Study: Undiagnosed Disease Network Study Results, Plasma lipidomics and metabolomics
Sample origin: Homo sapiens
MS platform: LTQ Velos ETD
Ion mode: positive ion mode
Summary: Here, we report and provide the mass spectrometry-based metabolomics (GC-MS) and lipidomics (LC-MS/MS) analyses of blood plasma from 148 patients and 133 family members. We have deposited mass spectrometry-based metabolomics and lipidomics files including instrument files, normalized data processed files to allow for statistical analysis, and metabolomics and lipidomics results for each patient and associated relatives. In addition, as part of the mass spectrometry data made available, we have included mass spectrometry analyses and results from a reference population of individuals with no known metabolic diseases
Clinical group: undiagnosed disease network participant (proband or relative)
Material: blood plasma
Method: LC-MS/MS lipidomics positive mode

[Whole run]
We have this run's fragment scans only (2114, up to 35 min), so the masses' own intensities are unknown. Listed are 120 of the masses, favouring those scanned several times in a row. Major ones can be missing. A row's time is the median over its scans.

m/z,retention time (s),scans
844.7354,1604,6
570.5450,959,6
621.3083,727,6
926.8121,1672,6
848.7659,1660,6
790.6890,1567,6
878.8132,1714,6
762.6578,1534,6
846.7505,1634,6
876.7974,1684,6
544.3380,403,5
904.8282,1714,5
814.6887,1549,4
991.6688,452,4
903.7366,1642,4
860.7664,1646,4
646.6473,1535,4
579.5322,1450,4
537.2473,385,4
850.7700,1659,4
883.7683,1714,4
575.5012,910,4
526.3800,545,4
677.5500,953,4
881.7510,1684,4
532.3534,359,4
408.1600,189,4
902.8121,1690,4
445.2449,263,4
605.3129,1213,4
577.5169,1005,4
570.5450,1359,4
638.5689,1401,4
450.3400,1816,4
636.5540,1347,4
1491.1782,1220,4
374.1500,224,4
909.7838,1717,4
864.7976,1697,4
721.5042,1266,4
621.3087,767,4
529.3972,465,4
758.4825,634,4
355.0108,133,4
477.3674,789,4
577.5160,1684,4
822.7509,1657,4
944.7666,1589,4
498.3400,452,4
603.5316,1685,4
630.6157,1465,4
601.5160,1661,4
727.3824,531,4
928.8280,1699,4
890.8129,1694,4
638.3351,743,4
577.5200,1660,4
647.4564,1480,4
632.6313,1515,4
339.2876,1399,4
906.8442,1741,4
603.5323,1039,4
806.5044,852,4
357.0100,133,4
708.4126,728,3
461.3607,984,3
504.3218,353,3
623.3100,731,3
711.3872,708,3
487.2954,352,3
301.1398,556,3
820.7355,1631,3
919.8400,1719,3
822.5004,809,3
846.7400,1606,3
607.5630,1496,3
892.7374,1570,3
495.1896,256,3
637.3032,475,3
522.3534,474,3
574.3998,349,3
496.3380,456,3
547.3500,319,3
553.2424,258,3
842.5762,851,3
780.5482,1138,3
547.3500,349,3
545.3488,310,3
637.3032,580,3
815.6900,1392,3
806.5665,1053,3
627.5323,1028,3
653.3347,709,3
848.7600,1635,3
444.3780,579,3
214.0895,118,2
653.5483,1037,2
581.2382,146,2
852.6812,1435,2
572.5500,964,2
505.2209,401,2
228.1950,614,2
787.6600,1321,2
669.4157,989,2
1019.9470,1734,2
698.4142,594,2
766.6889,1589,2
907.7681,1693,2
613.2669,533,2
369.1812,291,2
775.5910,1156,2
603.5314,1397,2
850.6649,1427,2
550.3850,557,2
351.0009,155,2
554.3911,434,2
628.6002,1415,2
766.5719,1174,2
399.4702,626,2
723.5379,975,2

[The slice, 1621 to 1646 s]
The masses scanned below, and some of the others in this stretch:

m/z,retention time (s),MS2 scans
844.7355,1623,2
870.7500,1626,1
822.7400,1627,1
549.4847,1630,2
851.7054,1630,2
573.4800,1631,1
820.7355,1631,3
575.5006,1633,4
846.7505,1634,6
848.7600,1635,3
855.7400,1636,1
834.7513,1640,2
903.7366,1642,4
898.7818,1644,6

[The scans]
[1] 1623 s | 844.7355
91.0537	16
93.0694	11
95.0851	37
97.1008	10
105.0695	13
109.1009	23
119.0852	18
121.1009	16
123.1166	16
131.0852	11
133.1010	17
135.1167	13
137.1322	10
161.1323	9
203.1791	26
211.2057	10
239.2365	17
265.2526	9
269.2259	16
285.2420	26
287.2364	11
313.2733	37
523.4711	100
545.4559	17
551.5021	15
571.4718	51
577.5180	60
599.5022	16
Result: triacylglycerol; TG 50:4; C53H94O6; [M+NH4]+.
Peak assignments: 91.0537 C7H7+ | 93.0694 C7H9+ | 95.0851 C7H11+ | 97.1008 C7H13+ | 105.0695 C8H9+ | 109.1009 C8H13+ | 119.0852 C9H11+ | 121.1009 C9H13+ | 123.1166 C9H15+ | 131.0852 C10H11+ | 133.1010 C10H13+ | 135.1167 C10H15+ | 137.1322 C10H17+ | 161.1323 C12H17+ | 203.1791 C15H23+ | 211.2057 C14H27O+ | 239.2365 C16H31O+ | 265.2526 C18H33O+ | 269.2259 C20H29+ | 285.2420 C17H33O3+ | 287.2364 C20H31O+ | 313.2733 C19H37O3+ | 523.4711 C33H63O4+ | 545.4559 C35H61O4+ | 551.5021 C35H67O4+ | 571.4718 C37H63O4+ | 577.5180 C37H69O4+ | 599.5022 C39H67O4+

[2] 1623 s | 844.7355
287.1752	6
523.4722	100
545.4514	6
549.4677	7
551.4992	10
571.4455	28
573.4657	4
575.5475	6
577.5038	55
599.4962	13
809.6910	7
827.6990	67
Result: Composition C53H98NO6+; not identified further. Likely class: Glycerolipids.
Peak assignments: 523.4722 C33H63O4+ | 577.5038 C36H67NO4+•

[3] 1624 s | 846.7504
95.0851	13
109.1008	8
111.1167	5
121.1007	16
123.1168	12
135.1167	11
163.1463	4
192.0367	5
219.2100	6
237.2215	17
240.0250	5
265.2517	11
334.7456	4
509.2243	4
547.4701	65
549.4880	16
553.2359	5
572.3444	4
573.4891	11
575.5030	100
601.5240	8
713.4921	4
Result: [M+NH4]+ of TG 50:3, C53H96O6 (rule-based lipid annotation).
Peak assignments: 95.0851 C7H11+ | 109.1008 C8H13+ | 111.1167 C8H15+ | 121.1007 C9H13+ | 123.1168 C9H15+ | 135.1167 C10H15+ | 219.2100 C16H27+ | 237.2215 C16H29O+ | 265.2517 C18H33O+ | 547.4701 C35H63O4+ | 549.4880 C35H65O4+ | 575.5030 C37H67O4+

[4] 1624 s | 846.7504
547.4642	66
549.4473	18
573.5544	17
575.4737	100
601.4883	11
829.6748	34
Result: Composition C53H100NO6+; not identified further. This scan alone may not settle the call. Much of the strong signal is not assigned to this ion.

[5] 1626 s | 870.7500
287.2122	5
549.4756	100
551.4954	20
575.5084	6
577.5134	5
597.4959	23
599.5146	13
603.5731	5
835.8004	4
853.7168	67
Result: Composition C55H100NO6+; not identified further. Likely class: Glycerolipids.
Peak assignments: 549.4756 C34H63NO4+•

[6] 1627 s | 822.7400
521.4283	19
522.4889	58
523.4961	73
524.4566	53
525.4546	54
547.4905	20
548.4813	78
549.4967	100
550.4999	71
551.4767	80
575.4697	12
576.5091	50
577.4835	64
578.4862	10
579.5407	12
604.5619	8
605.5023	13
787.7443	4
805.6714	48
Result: Best ion formula, uncertain: C51H98NO6+. What was isolated is the M+2 isotope of that ion.

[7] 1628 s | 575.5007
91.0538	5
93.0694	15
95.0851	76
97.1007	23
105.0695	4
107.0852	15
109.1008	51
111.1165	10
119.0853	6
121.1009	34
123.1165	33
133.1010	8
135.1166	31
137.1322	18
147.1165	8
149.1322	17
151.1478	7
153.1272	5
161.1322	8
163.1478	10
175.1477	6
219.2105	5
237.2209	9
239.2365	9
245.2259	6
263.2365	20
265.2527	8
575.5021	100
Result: Composition C37H67O4+; not identified further. Likely class: Glycerolipids.
Peak assignments: 91.0538 C7H7+ | 93.0694 C7H9+ | 95.0851 C7H11+ | 97.1007 C7H13+ | 105.0695 C8H9+ | 107.0852 C8H11+ | 109.1008 C8H13+ | 111.1165 C8H15+ | 119.0853 C9H11+ | 121.1009 C9H13+ | 123.1165 C9H15+ | 133.1010 C10H13+ | 135.1166 C10H15+ | 137.1322 C10H17+ | 147.1165 C11H15+ | 149.1322 C11H17+ | 151.1478 C11H19+ | 153.1272 C10H17O+ | 161.1322 C12H17+ | 163.1478 C12H19+ | 175.1477 C13H19+ | 219.2105 C16H27+ | 237.2209 C16H29O+ | 239.2365 C16H31O+ | 245.2259 C18H29+ | 263.2365 C18H31O+ | 265.2527 C18H33O+ | 575.5021 C37H67O4+ (precursor)

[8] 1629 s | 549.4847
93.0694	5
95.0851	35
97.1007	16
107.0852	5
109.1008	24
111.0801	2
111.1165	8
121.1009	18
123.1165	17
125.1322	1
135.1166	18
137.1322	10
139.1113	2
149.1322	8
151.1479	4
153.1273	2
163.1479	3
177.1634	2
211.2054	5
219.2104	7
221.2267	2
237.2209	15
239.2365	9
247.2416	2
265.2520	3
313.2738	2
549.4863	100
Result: Composition C35H65O4+; not identified further. Likely class: Glycerolipids.
Peak assignments: 93.0694 C7H9+ | 95.0851 C7H11+ | 97.1007 C7H13+ | 107.0852 C8H11+ | 109.1008 C8H13+ | 111.0801 C7H11O+ | 111.1165 C8H15+ | 121.1009 C9H13+ | 123.1165 C9H15+ | 125.1322 C9H17+ | 135.1166 C10H15+ | 137.1322 C10H17+ | 139.1113 C9H15O+ | 149.1322 C11H17+ | 151.1479 C11H19+ | 153.1273 C10H17O+ | 163.1479 C12H19+ | 177.1634 C13H21+ | 211.2054 C14H27O+ | 219.2104 C16H27+ | 221.2267 C16H29+ | 237.2209 C16H29O+ | 239.2365 C16H31O+ | 247.2416 C18H31+ | 265.2520 C18H33O+ | 313.2738 C19H37O3+ | 549.4863 C35H65O4+ (precursor)

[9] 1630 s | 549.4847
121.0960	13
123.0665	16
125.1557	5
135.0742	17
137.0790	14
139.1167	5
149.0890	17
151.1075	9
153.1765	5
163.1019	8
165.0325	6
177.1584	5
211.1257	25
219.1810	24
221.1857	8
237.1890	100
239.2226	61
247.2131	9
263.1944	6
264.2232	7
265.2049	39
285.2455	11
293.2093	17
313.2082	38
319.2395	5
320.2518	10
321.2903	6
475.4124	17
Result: Composition C35H65O4+; not identified further. This scan alone may not settle the call.

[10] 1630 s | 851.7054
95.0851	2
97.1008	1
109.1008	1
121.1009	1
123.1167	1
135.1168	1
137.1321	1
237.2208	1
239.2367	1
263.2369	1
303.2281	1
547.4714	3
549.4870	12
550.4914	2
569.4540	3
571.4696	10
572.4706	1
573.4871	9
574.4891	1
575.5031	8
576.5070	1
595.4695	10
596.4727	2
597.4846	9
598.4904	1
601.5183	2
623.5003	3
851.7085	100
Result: Appears at about the same time as scan 3, and together they fit one molecule, C53H96O6, as [M+NH4]+ there and [M+Na]+ here. That would make the ion C53H96NaO6+.
Peak assignments: 95.0851 C7H11+ | 97.1008 C7H13+ | 109.1008 C8H13+ | 121.1009 C9H13+ | 123.1167 C9H15+ | 135.1168 C10H15+ | 137.1321 C10H17+ | 237.2208 C16H29O+ | 239.2367 C16H31O+ | 263.2369 C18H31O+ | 303.2281 C18H32NaO2+ | 547.4714 C35H63O4+ | 549.4870 C35H65O4+ | 573.4871 C37H65O4+ | 575.5031 C37H67O4+ | 595.4695 C37H64NaO4+ | 601.5183 C39H69O4+ | 623.5003 C39H68NaO4+ | 851.7085 C53H96NaO6+ (precursor)

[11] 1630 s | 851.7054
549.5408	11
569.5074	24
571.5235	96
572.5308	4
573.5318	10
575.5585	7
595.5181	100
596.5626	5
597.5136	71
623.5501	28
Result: Appears at about the same time as scan 3, and the two masses fit one molecule, C53H96O6, as [M+NH4]+ there and [M+Na]+ here. So this ion is probably C53H96NaO6+.

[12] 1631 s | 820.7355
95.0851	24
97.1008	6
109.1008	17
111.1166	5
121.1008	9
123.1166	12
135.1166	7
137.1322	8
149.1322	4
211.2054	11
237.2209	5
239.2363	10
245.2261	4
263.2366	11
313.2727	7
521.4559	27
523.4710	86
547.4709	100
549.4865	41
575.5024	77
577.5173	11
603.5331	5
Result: Lipid: TG 48:2 (C51H94O6, [M+NH4]+).
Peak assignments: 95.0851 C7H11+ | 97.1008 C7H13+ | 109.1008 C8H13+ | 111.1166 C8H15+ | 121.1008 C9H13+ | 123.1166 C9H15+ | 135.1166 C10H15+ | 137.1322 C10H17+ | 149.1322 C11H17+ | 211.2054 C14H27O+ | 237.2209 C16H29O+ | 239.2363 C16H31O+ | 245.2261 C18H29+ | 263.2366 C18H31O+ | 313.2727 C19H37O3+ | 521.4559 C33H61O4+ | 523.4710 C33H63O4+ | 547.4709 C35H63O4+ | 549.4865 C35H65O4+ | 575.5024 C37H67O4+ | 577.5173 C37H69O4+ | 603.5331 C39H71O4+

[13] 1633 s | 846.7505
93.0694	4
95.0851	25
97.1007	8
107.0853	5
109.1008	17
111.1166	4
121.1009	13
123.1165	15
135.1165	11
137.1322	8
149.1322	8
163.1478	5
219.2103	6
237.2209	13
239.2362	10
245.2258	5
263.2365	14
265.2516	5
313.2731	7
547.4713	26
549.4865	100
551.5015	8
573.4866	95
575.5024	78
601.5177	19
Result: Level 3: TG 50:3 | C53H96O6 | [M+NH4]+.
Peak assignments: 93.0694 C7H9+ | 95.0851 C7H11+ | 97.1007 C7H13+ | 107.0853 C8H11+ | 109.1008 C8H13+ | 111.1166 C8H15+ | 121.1009 C9H13+ | 123.1165 C9H15+ | 135.1165 C10H15+ | 137.1322 C10H17+ | 149.1322 C11H17+ | 163.1478 C12H19+ | 219.2103 C16H27+ | 237.2209 C16H29O+ | 239.2362 C16H31O+ | 245.2258 C18H29+ | 263.2365 C18H31O+ | 265.2516 C18H33O+ | 313.2731 C19H37O3+ | 547.4713 C35H63O4+ | 549.4865 C35H65O4+ | 551.5015 C35H67O4+ | 573.4866 C37H65O4+ | 575.5024 C37H67O4+ | 601.5177 C39H69O4+

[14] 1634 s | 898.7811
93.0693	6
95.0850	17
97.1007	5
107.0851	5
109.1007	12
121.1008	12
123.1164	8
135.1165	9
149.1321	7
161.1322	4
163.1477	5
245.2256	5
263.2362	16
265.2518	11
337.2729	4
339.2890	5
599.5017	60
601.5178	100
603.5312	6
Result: triacylglycerol; TG 54:5; C57H100O6; [M+NH4]+.
Peak assignments: 93.0693 C7H9+ | 95.0850 C7H11+ | 97.1007 C7H13+ | 107.0851 C8H11+ | 109.1007 C8H13+ | 121.1008 C9H13+ | 123.1164 C9H15+ | 135.1165 C10H15+ | 149.1321 C11H17+ | 161.1322 C12H17+ | 163.1477 C12H19+ | 245.2256 C18H29+ | 263.2362 C18H31O+ | 265.2518 C18H33O+ | 337.2729 C21H37O3+ | 339.2890 C21H39O3+ | 599.5017 C39H67O4+ | 601.5178 C39H69O4+ | 603.5312 C39H71O4+

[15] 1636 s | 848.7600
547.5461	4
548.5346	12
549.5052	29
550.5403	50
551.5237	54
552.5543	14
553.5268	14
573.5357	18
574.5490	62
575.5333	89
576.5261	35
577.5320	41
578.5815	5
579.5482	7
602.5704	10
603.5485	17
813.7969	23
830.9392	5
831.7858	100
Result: Best ion formula, uncertain: C53H100NO6+. What was isolated is the M+2 isotope of that ion.

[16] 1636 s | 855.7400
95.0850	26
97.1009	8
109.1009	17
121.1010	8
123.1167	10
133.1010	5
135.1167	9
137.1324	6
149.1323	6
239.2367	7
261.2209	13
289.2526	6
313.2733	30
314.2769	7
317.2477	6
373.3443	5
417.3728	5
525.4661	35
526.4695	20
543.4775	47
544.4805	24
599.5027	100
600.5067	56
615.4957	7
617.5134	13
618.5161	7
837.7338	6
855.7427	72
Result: Likely formula C55H98O6 ([M+H]+, ion C55H99O6+).
Peak assignments: 95.0850 C7H11+ | 97.1009 C7H13+ | 109.1009 C8H13+ | 121.1010 C9H13+ | 123.1167 C9H15+ | 133.1010 C10H13+ | 135.1167 C10H15+ | 137.1324 C10H17+ | 149.1323 C11H17+ | 239.2367 C16H31O+ | 261.2209 C18H29O+ | 289.2526 C20H33O+ | 313.2733 C19H37O3+ | 317.2477 C21H33O2+ | 373.3443 C26H45O+ | 417.3728 C28H49O2+ | 525.4661 C36H61O2+ | 543.4775 C36H63O3+ | 599.5027 C39H67O4+ | 615.4957 C39H67O5+ | 617.5134 C39H69O5+ | 837.7338 C55H97O5+ loss of H2O | 855.7427 C55H99O6+ (precursor)

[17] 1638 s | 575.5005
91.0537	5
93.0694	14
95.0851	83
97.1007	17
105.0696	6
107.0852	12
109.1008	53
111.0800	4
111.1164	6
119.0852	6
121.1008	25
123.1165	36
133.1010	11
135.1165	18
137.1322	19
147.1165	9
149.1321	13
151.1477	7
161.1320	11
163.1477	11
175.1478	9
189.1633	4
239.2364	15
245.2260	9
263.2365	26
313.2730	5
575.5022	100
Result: Composition C37H67O4+; not identified further. Likely class: Glycerolipids.
Peak assignments: 91.0537 C7H7+ | 93.0694 C7H9+ | 95.0851 C7H11+ | 97.1007 C7H13+ | 105.0696 C8H9+ | 107.0852 C8H11+ | 109.1008 C8H13+ | 111.0800 C7H11O+ | 111.1164 C8H15+ | 119.0852 C9H11+ | 121.1008 C9H13+ | 123.1165 C9H15+ | 133.1010 C10H13+ | 135.1165 C10H15+ | 137.1322 C10H17+ | 147.1165 C11H15+ | 149.1321 C11H17+ | 151.1477 C11H19+ | 161.1320 C12H17+ | 163.1477 C12H19+ | 175.1478 C13H19+ | 189.1633 C14H21+ | 239.2364 C16H31O+ | 245.2260 C18H29+ | 263.2365 C18H31O+ | 313.2730 C19H37O3+ | 575.5022 C37H67O4+ (precursor)

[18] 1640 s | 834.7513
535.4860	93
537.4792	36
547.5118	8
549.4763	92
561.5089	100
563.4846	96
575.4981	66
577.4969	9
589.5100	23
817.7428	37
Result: Best ion formula, uncertain: C52H100NO6+.

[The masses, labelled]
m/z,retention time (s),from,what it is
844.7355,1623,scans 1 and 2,"TG 50:4, C53H94O6 [M+NH4]+"
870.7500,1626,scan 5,C55H100NO6+
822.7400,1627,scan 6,perhaps an isotope peak of C51H98NO6+
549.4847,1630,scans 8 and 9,C35H65O4+
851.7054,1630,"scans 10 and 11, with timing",probably [M+Na]+ of the molecule that gives 846.7505 (TG 50:3)
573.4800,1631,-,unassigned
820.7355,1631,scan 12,"TG 48:2, C51H94O6 [M+NH4]+"
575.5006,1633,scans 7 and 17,C37H67O4+
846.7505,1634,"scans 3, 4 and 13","TG 50:3, C53H96O6 [M+NH4]+"
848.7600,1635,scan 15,perhaps an isotope peak of C53H100NO6+
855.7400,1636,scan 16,probably C55H98O6 [M+H]+
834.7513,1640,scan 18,tentatively C52H100NO6+
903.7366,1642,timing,probably [M+Na]+ of the molecule that gives 898.7818 (TG 54:5)
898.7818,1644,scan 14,"TG 54:5, C57H100O6 [M+NH4]+"

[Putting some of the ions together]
- At 1634 s, 2 masses probably come from one molecule, TG 50:3 (C53H96O6): 846.7505 [M+NH4]+ and 851.7054 [M+Na]+.
- At 1644 s, 2 masses probably come from one molecule, TG 54:5 (C57H100O6): 898.7818 [M+NH4]+ and 903.7366 [M+Na]+.